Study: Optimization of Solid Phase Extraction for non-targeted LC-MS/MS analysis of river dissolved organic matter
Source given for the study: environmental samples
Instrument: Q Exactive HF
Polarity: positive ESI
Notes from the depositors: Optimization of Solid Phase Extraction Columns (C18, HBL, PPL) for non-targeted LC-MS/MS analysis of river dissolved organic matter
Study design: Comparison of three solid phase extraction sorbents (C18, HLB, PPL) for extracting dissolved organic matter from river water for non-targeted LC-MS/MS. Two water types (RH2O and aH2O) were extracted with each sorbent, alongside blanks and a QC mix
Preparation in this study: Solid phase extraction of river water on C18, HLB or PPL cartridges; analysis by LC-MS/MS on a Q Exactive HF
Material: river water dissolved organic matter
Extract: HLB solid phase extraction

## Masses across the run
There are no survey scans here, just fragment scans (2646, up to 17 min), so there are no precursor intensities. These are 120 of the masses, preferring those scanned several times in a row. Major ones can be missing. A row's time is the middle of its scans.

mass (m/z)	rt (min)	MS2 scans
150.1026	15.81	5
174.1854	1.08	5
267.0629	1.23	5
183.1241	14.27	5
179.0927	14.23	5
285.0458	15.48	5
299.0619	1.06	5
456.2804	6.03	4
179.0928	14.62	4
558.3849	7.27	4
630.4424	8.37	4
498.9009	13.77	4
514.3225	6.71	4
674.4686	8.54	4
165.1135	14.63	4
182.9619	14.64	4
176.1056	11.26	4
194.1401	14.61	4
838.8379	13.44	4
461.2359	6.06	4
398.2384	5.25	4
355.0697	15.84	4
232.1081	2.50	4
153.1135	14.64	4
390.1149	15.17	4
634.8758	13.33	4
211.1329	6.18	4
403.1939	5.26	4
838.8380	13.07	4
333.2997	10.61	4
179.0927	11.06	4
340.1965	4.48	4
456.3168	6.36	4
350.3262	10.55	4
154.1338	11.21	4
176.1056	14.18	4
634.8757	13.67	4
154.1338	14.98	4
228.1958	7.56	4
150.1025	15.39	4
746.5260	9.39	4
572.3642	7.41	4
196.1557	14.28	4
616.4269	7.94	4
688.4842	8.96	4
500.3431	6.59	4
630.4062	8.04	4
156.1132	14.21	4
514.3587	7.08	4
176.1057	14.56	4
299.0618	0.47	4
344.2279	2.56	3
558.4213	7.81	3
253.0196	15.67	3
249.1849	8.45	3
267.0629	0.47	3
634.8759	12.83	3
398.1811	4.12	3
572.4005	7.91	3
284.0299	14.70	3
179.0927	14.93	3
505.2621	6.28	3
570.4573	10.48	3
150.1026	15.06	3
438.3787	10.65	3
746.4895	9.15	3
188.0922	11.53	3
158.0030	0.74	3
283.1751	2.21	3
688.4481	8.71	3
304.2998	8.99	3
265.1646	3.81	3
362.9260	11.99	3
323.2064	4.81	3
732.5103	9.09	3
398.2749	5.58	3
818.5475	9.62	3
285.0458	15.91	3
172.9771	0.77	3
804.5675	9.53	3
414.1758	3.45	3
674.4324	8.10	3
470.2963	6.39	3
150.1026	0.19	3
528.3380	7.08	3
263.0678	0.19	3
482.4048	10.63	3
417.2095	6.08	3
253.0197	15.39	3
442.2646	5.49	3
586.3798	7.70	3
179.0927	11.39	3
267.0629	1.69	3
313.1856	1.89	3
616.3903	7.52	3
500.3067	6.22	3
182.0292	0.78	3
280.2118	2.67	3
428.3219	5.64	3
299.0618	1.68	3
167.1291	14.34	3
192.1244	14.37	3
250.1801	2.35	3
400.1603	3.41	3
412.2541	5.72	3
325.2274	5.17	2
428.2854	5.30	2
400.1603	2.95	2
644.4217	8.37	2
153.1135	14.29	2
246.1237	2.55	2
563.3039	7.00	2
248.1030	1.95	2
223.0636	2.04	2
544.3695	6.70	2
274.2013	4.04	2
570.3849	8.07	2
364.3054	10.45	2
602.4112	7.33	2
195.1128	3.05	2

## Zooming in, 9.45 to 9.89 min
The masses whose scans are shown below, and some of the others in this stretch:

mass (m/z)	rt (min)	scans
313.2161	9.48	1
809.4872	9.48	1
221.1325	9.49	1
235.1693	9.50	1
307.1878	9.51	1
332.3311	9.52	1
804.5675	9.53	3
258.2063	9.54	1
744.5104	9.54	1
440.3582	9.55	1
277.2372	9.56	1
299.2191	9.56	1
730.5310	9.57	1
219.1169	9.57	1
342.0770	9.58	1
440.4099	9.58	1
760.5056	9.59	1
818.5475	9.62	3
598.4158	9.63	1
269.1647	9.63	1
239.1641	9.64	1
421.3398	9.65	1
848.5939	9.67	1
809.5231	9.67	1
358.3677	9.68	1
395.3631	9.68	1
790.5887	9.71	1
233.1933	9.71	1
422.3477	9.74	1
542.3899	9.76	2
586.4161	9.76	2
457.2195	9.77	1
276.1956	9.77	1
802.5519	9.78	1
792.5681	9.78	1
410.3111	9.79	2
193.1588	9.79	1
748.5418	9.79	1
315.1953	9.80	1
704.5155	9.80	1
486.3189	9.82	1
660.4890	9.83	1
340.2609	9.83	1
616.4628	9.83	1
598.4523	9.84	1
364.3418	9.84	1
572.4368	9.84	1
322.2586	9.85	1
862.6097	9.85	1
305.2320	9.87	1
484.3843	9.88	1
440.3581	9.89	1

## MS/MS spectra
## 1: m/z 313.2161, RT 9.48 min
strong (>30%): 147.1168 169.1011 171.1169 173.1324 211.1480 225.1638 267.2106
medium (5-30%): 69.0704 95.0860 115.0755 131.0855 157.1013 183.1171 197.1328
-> Composition C21H29O2+; not identified further. Class: Prenol lipids.
Peaks: 69.0704 = C5H9+; 95.0860 = C7H11+; 115.0755 = C6H11O2+; 131.0855 = C10H11+; 147.1168 = C11H15+; 157.1013 = C12H13+; 169.1011 = C13H13+; 171.1169 = C13H15+; 173.1324 = C13H17+; 183.1171 = C14H15+; 197.1328 = C15H17+; 211.1480 = C16H19+; 225.1638 = C17H21+; 267.2106 = C20H27+

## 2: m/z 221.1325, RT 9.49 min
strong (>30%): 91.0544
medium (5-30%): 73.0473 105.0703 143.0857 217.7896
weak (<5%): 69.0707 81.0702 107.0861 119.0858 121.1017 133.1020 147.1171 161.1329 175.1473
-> Composition C17H17+; not identified further.
Peaks: 91.0544 = C7H7+; 105.0703 = C8H9+; 133.1020 = C10H13+; 143.0857 = C11H11+

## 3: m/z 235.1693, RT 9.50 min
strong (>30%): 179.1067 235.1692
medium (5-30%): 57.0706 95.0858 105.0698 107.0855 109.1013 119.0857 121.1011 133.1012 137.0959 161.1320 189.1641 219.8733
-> Composition C15H23O2+; not identified further.
Peaks: 57.0706 = C4H9+; 95.0858 = C7H11+; 105.0698 = C8H9+; 107.0855 = C8H11+; 109.1013 = C8H13+; 119.0857 = C9H11+; 121.1011 = C9H13+; 133.1012 = C10H13+; 137.0959 = C9H13O+; 161.1320 = C12H17+; 179.1067 = C11H15O2+; 189.1641 = C14H21+; 235.1692 = precursor

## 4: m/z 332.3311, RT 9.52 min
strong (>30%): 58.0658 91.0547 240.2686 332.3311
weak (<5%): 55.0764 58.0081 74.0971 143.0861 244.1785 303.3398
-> [M]+ of C23H42N: Benzyl-dimethyl-tetradecylammonium, CCCCCCCCCCCCCC[N+](C)(C)Cc1ccccc1, or an isomer much like it. Class: Benzene and substituted derivatives.
Peaks: 58.0658 = C3H8N+; 91.0547 = C7H7+; 240.2686 = C16H34N+; 332.3311 = precursor

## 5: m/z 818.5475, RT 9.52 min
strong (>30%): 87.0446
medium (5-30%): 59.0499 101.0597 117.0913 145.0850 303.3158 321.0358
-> Low-mass fragments fit 117.0913 C6H13O2+, 101.0597 C5H9O2+, 87.0446 C4H7O2+. No formula scored well. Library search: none.

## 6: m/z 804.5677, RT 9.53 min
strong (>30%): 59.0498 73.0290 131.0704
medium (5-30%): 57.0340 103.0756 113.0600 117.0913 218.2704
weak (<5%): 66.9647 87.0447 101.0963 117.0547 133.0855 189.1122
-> Tentatively CC(O)COC(C)COC(C)COC(C)COC(C)COC(C)COC(C)COC(C)COC(C)COC(C)COC(C)COC(C)COCCC(=O)O (C39H78O15, [M+NH4]+).
Ranked candidates for C39H78O15 [M+NH4]+: CC(O)COC(C)COC(C)COC(C)COC(C)COC(C)COC(C)COC(C)COC(C)COC(C)COC(C)COC(C)COCCC(=O)O 0.66; none of these 0.34
Peaks: 57.0340 = C3H5O+; 59.0498 = C3H7O+; 73.0290 = C3H5O2+; 103.0756 = C5H11O2+; 113.0600 = C6H9O2+; 117.0913 = C6H13O2+; 131.0704 = C6H11O3+; 189.1122 = C9H17O4+

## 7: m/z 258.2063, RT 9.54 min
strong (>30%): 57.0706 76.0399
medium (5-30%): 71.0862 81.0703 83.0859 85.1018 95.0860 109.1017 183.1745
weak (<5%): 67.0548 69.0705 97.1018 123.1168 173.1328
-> C14H27NO3, seen as [M+H]+. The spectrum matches N-Lauroylglycine, OC(=O)CNC(=O)CCCCCCCCCCC (MSI level 2). Branching and double-bond position are not determined by this spectrum. Compound class: Carboxylic acids and derivatives.
Peaks: 57.0706 = C4H9+; 67.0548 = C5H7+; 69.0705 = C5H9+; 71.0862 = C5H11+; 76.0399 = C2H6NO2+; 81.0703 = C6H9+; 83.0859 = C6H11+; 85.1018 = C6H13+; 95.0860 = C7H11+; 97.1018 = C7H13+; 109.1017 = C8H13+; 123.1168 = C9H15+

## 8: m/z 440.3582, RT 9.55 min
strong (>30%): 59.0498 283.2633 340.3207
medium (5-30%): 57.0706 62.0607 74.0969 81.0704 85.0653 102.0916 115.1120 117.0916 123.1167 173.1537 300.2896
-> Composition C22H50NO7+; not identified further. Class: Organooxygen compounds. This scan alone may not settle the call.
Peaks: 57.0706 = C4H9+; 59.0498 = C3H7O+; 81.0704 = C6H9+; 85.0653 = C5H9O+; 115.1120 = C7H15O+; 117.0916 = C6H13O2+; 123.1167 = C9H15+; 173.1537 = C10H21O2+; 340.3207 = C21H42NO2+

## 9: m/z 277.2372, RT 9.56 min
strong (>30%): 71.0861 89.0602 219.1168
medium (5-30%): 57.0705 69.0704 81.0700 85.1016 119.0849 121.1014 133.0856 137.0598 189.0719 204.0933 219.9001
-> C15H33O4+; most likely C15H32O4 as [M+H]+. No structure assigned.
Peaks: 57.0705 = C4H9+; 69.0704 = C5H9+; 71.0861 = C5H11+; 81.0700 = C6H9+; 85.1016 = C6H13+; 119.0849 = C9H11+; 121.1014 = C9H13+

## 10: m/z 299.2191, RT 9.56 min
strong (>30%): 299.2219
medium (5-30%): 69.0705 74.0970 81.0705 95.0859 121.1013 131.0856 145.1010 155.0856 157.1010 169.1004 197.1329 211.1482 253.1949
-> Elutes with scan 9, and together they fit one molecule, C15H32O4, as [M+H]+ there and [M+Na]+ here. From this scan alone: Low-mass fragments fit 95.0859 C7H11+. No formula scored well. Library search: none.

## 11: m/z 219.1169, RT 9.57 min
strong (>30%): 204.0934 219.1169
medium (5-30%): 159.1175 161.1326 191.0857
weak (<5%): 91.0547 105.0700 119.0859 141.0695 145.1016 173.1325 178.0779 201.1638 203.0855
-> Composition C17H15+; not identified further.
Peaks: 91.0547 = C7H7+; 105.0700 = C8H9+; 119.0859 = C9H11+; 191.0857 = C15H11+; 203.0855 = C16H11+; 204.0934 = C16H12+•; 219.1169 = precursor

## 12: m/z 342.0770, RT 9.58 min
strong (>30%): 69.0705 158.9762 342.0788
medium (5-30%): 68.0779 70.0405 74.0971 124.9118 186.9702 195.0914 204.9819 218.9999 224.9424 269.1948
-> Likely Propiconazole, CCCC1COC(Cn2cncn2)(c2ccc(Cl)cc2Cl)O1 (C15H17Cl2N3O2, [M+H]+). Class: Benzene and substituted derivatives.
Ranked candidates for C15H17Cl2N3O2 [M+H]+: Propiconazole, CCCC1COC(Cn2cncn2)(c2ccc(Cl)cc2Cl)O1 0.82; none of these 0.18
Peaks: 69.0705 = C5H9+; 74.0971 = C4H12N+; 158.9762 = C7H5Cl2+; 195.0914 = C13H11N2+; 204.9819 = C8H7Cl2O2+; 342.0788 = precursor

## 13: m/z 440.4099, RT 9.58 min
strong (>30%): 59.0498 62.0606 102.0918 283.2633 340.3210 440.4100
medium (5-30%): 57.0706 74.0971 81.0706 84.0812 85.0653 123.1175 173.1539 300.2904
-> C27H54NO3+; most likely C27H53NO3 as [M+H]+. No structure assigned.
Ranked candidates for C27H53NO3 [M+H]+: CCCCCCCCCCCCCCCC(=O)OCCN1C(C)(C)CC(O)CC1(C)C (in silico) 0.20; none of these 0.80
Peaks: 57.0706 = C4H9+; 59.0498 = C3H7O+; 62.0606 = C2H8NO+; 74.0971 = C4H12N+; 81.0706 = C6H9+; 84.0812 = C5H10N+; 85.0653 = C5H9O+; 102.0918 = C5H12NO+; 123.1175 = C9H15+; 173.1539 = C10H21O2+; 283.2633 = C18H35O2+; 300.2904 = C18H38NO2+; 340.3210 = C21H42NO2+; 440.4100 = precursor

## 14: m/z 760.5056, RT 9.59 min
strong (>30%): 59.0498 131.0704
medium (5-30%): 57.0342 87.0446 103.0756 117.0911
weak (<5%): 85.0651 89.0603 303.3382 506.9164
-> Low-mass fragments fit 131.0704 C6H11O3+, 117.0911 C6H13O2+, 103.0756 C5H11O2+, 87.0446 C4H7O2+. No formula scored well. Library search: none.

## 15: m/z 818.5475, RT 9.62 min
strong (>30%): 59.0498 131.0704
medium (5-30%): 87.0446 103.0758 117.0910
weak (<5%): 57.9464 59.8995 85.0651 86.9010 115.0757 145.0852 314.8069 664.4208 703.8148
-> Tentative composition C39H80NO16+.
Peaks: 59.0498 = C3H7O+; 87.0446 = C4H7O2+; 103.0758 = C5H11O2+; 117.0910 = C6H13O2+; 131.0704 = C6H11O3+

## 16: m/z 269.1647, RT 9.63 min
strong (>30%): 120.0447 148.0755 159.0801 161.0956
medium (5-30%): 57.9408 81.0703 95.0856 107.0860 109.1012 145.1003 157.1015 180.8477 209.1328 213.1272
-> C17H21N2O+; most likely C17H20N2O as [M+H]+. No structure assigned.
Ranked candidates for C17H20N2O [M+H]+: 1,3-diethyldiphenylurea, CCN(C(=O)N(CC)c1ccccc1)c1ccccc1 0.24; 4-tert-butyl-N-(pyridin-3-ylmethyl)benzamide, CC(C)(C)c1ccc(C(=O)NCc2cccnc2)cc1 0.04; none of these 0.72
Peaks: 81.0703 = C6H9+; 95.0856 = C7H11+; 107.0860 = C8H11+; 109.1012 = C8H13+; 120.0447 = C7H6NO+; 148.0755 = C9H10NO+; 157.1015 = C12H13+; 159.0801 = C11H11O+; 161.0956 = C11H13O+; 209.1328 = C16H17+; 213.1272 = C15H17O+

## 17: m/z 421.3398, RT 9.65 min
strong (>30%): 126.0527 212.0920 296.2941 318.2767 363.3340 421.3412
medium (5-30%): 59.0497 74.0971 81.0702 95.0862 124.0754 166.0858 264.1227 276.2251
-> [M+Na]+ of C23H46N2O3; probably pendecamaine, CCCCCCCCCCCCCCCC(=O)NCCC[N+](C)(C)CC(=O)[O-] or a near isomer.
Peaks: 59.0497 = C3H7O+; 74.0971 = C4H12N+; 81.0702 = C6H9+; 95.0862 = C7H11+; 124.0754 = C7H10NO+; 126.0527 = C4H9NNaO2+; 166.0858 = C9H12NO2+; 318.2767 = C19H37NNaO+; 363.3340 = C21H44N2NaO+; 421.3412 = precursor

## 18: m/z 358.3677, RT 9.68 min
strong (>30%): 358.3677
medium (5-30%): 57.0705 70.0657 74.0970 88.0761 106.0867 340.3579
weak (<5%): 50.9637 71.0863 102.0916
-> Composition C22H48NO2+; not identified further.
Peaks: 57.0705 = C4H9+; 71.0863 = C5H11+; 340.3579 = C22H46NO+; 358.3677 = precursor

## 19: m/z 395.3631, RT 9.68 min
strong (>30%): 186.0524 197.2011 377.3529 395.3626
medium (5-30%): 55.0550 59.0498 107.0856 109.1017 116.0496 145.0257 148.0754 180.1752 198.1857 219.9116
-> Tentative composition C24H47N2O2+.
Peaks: 55.0550 = C4H7+; 59.0498 = C3H7O+; 107.0856 = C8H11+; 109.1017 = C8H13+; 116.0496 = C8H6N+; 148.0754 = C9H10NO+; 180.1752 = C12H22N+; 197.2011 = C12H25N2+; 198.1857 = C12H24NO+; 377.3529 = C24H45N2O+; 395.3626 = precursor

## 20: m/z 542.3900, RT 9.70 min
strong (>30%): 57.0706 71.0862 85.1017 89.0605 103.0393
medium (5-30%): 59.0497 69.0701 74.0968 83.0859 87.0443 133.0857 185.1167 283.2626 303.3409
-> C26H56NO10+; most likely C26H52O10 as [M+NH4]+. No structure assigned. Class: Carboxylic acids and derivatives.
Ranked candidates for C26H52O10 [M+NH4]+: CCCCCCCCCCOCCOCCOCCOCCOCCOCCOCCOCC(=O)O 0.50; CCCCCCOCCOCCOCCOCCOCCOCCOCCOCC(=O)OC(C)(C)C 0.18; none of these 0.32
Peaks: 57.0706 = C4H9+; 59.0497 = C3H7O+; 69.0701 = C5H9+; 71.0862 = C5H11+; 83.0859 = C6H11+; 85.1017 = C6H13+; 87.0443 = C4H7O2+; 89.0605 = C4H9O2+; 103.0393 = C4H7O3+; 133.0857 = C6H13O3+; 185.1167 = C10H17O3+; 283.2626 = C18H35O2+

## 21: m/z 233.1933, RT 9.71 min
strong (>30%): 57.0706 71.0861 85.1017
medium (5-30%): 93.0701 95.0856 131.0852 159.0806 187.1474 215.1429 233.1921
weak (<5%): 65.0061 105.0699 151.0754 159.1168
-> C13H29OS+; most likely C13H28OS as [M+H]+. No structure assigned.
Ranked candidates for C13H28OS [M+H]+: 1-methylsulfinyldodecane, CCCCCCCCCCCCS(C)=O 0.47; none of these 0.53
Peaks: 57.0706 = C4H9+; 65.0061 = CH5OS+; 71.0861 = C5H11+; 85.1017 = C6H13+; 95.0856 = C7H11+; 233.1921 = precursor

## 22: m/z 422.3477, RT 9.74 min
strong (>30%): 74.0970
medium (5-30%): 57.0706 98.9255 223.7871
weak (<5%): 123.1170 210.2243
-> Tentative composition C22H48NO6+.
Peaks: 57.0706 = C4H9+; 74.0970 = C4H12N+; 123.1170 = C9H15+

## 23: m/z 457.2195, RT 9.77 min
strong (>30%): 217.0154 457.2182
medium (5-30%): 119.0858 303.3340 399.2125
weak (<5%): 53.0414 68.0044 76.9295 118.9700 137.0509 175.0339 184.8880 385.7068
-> Tentative composition C24H34NaO7+. This scan alone may not settle the call.

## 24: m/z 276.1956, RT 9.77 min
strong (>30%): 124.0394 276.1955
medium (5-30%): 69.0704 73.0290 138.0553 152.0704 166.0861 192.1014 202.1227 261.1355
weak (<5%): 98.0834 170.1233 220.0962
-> C17H26NO2+; most likely C17H25NO2 as [M+H]+. No structure assigned.
Ranked candidates for C17H25NO2 [M+H]+: CCC1Oc2cc[nH]c(=O)c2C2C(C)CC(C)CC12C 0.20; CC1CC(C)C2c3c(ccn(O)c3=O)CC(C)C2(C)C1 0.09; none of these 0.71
Peaks: 69.0704 = C5H9+; 73.0290 = C3H5O2+; 124.0394 = C6H6NO2+; 138.0553 = C7H8NO2+; 152.0704 = C8H10NO2+; 166.0861 = C9H12NO2+; 192.1014 = C11H14NO2+; 202.1227 = C13H16NO+; 276.1955 = precursor

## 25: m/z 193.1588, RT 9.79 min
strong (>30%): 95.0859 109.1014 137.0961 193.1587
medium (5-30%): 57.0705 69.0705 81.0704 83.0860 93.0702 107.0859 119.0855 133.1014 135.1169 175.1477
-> C13H21O+; most likely C13H20O as [M+H]+. No structure assigned.
Ranked candidates for C13H20O [M+H]+: beta-ionone, CC(=O)C=CC1=C(C)CCCC1(C)C 0.29; 2-methyl-3-(2,6,6-trimethylcyclohex-2-en-1-yl)prop-2-enal, CC(C=O)=CC1C(C)=CCCC1(C)C 0.04; 3a,6-dimethyl-6a-propan-2-yl-3,4-dihydro-1H-pentalen-2-one, CC1=CCC2(C)CC(=O)CC12C(C)C 0.04; CC(C)=C1CCC2(C)CC(=O)CC12C 0.03; none of these 0.60
Peaks: 57.0705 = C4H9+; 69.0705 = C5H9+; 81.0704 = C6H9+; 83.0860 = C6H11+; 93.0702 = C7H9+; 95.0859 = C7H11+; 107.0859 = C8H11+; 109.1014 = C8H13+; 119.0855 = C9H11+; 133.1014 = C10H13+; 135.1169 = C10H15+; 137.0961 = C9H13O+; 175.1477 = C13H19+; 193.1587 = precursor

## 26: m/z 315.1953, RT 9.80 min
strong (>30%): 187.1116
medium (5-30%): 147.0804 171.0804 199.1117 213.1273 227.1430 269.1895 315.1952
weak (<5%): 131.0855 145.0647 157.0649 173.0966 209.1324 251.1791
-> Level 2: 1,4a-dimethyl-9-oxo-7-propan-2-yl-3,4,10,10a-tetrahydro-2H-phenanthrene-1-carboxylic acid | C20H26O3 | [M+H]+ | CC(C)c1ccc2c(c1)C(=O)CC1C(C)(C(=O)O)CCCC21C. Compound class: Lipids and lipid-like molecules / Prenol lipids.
Peaks: 131.0855 = C10H11+; 145.0647 = C10H9O+; 147.0804 = C10H11O+; 171.0804 = C12H11O+; 173.0966 = C12H13O+; 187.1116 = C13H15O+; 199.1117 = C14H15O+; 209.1324 = C16H17+; 213.1273 = C15H17O+; 227.1430 = C16H19O+; 251.1791 = C19H23+; 269.1895 = C19H25O+; 315.1952 = precursor

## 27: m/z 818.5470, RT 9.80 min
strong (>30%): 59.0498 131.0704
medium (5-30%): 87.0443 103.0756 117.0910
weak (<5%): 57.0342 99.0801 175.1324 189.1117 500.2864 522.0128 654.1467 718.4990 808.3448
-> Tentative composition C39H80NO16+.
Peaks: 59.0498 = C3H7O+; 87.0443 = C4H7O2+; 103.0756 = C5H11O2+; 117.0910 = C6H13O2+; 131.0704 = C6H11O3+

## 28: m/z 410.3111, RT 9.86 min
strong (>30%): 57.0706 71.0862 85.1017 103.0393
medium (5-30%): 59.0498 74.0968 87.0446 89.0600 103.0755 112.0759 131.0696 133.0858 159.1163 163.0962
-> Composition C20H44NO7+; not identified further.
Peaks: 57.0706 = C4H9+; 59.0498 = C3H7O+; 71.0862 = C5H11+; 85.1017 = C6H13+; 87.0446 = C4H7O2+; 89.0600 = C4H9O2+; 103.0393 = C4H7O3+; 103.0755 = C5H11O2+; 131.0696 = C6H11O3+; 133.0858 = C6H13O3+; 159.1163 = C12H15+; 163.0962 = C7H15O4+

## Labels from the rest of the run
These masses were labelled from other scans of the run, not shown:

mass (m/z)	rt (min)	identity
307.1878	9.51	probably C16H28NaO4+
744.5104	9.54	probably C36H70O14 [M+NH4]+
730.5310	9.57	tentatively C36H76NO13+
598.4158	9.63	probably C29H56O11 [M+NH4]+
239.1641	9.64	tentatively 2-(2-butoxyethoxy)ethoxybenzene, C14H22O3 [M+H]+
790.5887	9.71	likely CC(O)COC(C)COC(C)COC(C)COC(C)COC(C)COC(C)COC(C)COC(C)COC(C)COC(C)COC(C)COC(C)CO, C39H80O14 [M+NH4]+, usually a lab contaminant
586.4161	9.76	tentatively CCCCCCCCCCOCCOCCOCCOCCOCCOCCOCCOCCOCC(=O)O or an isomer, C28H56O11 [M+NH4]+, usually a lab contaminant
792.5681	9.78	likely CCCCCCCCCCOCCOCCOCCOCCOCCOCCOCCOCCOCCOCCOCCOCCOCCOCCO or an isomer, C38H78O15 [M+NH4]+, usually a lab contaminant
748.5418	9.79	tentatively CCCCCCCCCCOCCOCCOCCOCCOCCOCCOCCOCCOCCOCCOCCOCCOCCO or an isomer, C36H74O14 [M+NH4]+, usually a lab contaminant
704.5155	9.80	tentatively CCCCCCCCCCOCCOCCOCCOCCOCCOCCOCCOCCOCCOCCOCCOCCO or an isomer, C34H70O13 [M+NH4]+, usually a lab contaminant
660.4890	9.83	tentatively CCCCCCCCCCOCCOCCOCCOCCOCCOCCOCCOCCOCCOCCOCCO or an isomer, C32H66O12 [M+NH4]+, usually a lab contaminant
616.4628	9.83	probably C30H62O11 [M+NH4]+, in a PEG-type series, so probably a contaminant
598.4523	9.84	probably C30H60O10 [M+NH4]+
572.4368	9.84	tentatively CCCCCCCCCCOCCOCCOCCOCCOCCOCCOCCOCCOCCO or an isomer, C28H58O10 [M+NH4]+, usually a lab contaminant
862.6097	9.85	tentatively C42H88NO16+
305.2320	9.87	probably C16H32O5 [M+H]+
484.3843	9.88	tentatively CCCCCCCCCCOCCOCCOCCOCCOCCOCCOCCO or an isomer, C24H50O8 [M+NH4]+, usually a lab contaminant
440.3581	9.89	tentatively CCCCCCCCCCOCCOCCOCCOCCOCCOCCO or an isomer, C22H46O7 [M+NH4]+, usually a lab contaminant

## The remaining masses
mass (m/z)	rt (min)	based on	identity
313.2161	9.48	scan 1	C21H29O2+
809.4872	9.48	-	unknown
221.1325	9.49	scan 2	C17H17+
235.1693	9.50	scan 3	C15H23O2+
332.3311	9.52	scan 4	Benzyl-dimethyl-tetradecylammonium or an isomer, C23H42N [M]+, usually a lab contaminant
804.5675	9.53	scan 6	tentatively CC(O)COC(C)COC(C)COC(C)COC(C)COC(C)COC(C)COC(C)COC(C)COC(C)COC(C)COC(C)COCCC(=O)O, C39H78O15 [M+NH4]+, usually a lab contaminant
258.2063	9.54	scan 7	putatively N-Lauroylglycine or an isomer, C14H27NO3 [M+H]+
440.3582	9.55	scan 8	probably C22H50NO7+, in a PEG-type series, so probably a contaminant
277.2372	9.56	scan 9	probably C15H32O4 [M+H]+
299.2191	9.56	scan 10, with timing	probably [M+Na]+ of the molecule that gives 277.2372 (C15H32O4)
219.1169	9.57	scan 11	C17H15+
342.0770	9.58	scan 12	likely Propiconazole, C15H17Cl2N3O2 [M+H]+
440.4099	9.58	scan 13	probably C27H53NO3 [M+H]+
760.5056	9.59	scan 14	unknown
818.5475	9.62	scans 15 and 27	tentatively C39H80NO16+
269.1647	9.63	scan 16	probably C17H20N2O [M+H]+
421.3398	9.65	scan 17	likely pendecamaine or an isomer, C23H46N2O3 [M+Na]+, usually a lab contaminant
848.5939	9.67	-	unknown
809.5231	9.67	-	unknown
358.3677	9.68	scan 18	C22H48NO2+
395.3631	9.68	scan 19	tentatively C24H47N2O2+
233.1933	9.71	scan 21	probably C13H28OS [M+H]+
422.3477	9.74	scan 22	tentatively C22H48NO6+
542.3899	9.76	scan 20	probably C26H52O10 [M+NH4]+, in a PEG-type series, so probably a contaminant
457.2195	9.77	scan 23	tentatively C24H34NaO7+
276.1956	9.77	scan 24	probably C17H25NO2 [M+H]+
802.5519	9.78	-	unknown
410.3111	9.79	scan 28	C20H44NO7+, in a PEG-type series, so probably a contaminant
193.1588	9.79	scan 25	probably C13H20O [M+H]+
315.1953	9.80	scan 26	putatively 1,4a-dimethyl-9-oxo-7-propan-2-yl-3,4,10,10a-tetrahydro-2H-phenanthrene-1-carboxylic acid, C20H26O3 [M+H]+
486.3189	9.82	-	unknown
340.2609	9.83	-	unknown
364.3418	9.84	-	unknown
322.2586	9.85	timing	probably [M+NH4]+ of the molecule that gives 305.2320 (C16H32O5)

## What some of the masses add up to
- At 9.56 min, 2 masses probably come from one molecule, C15H32O4: 277.2372 [M+H]+ and 299.2191 [M+Na]+.
- At 9.87 min, 2 masses probably come from one molecule, C16H32O5: 305.2320 [M+H]+ and 322.2586 [M+NH4]+.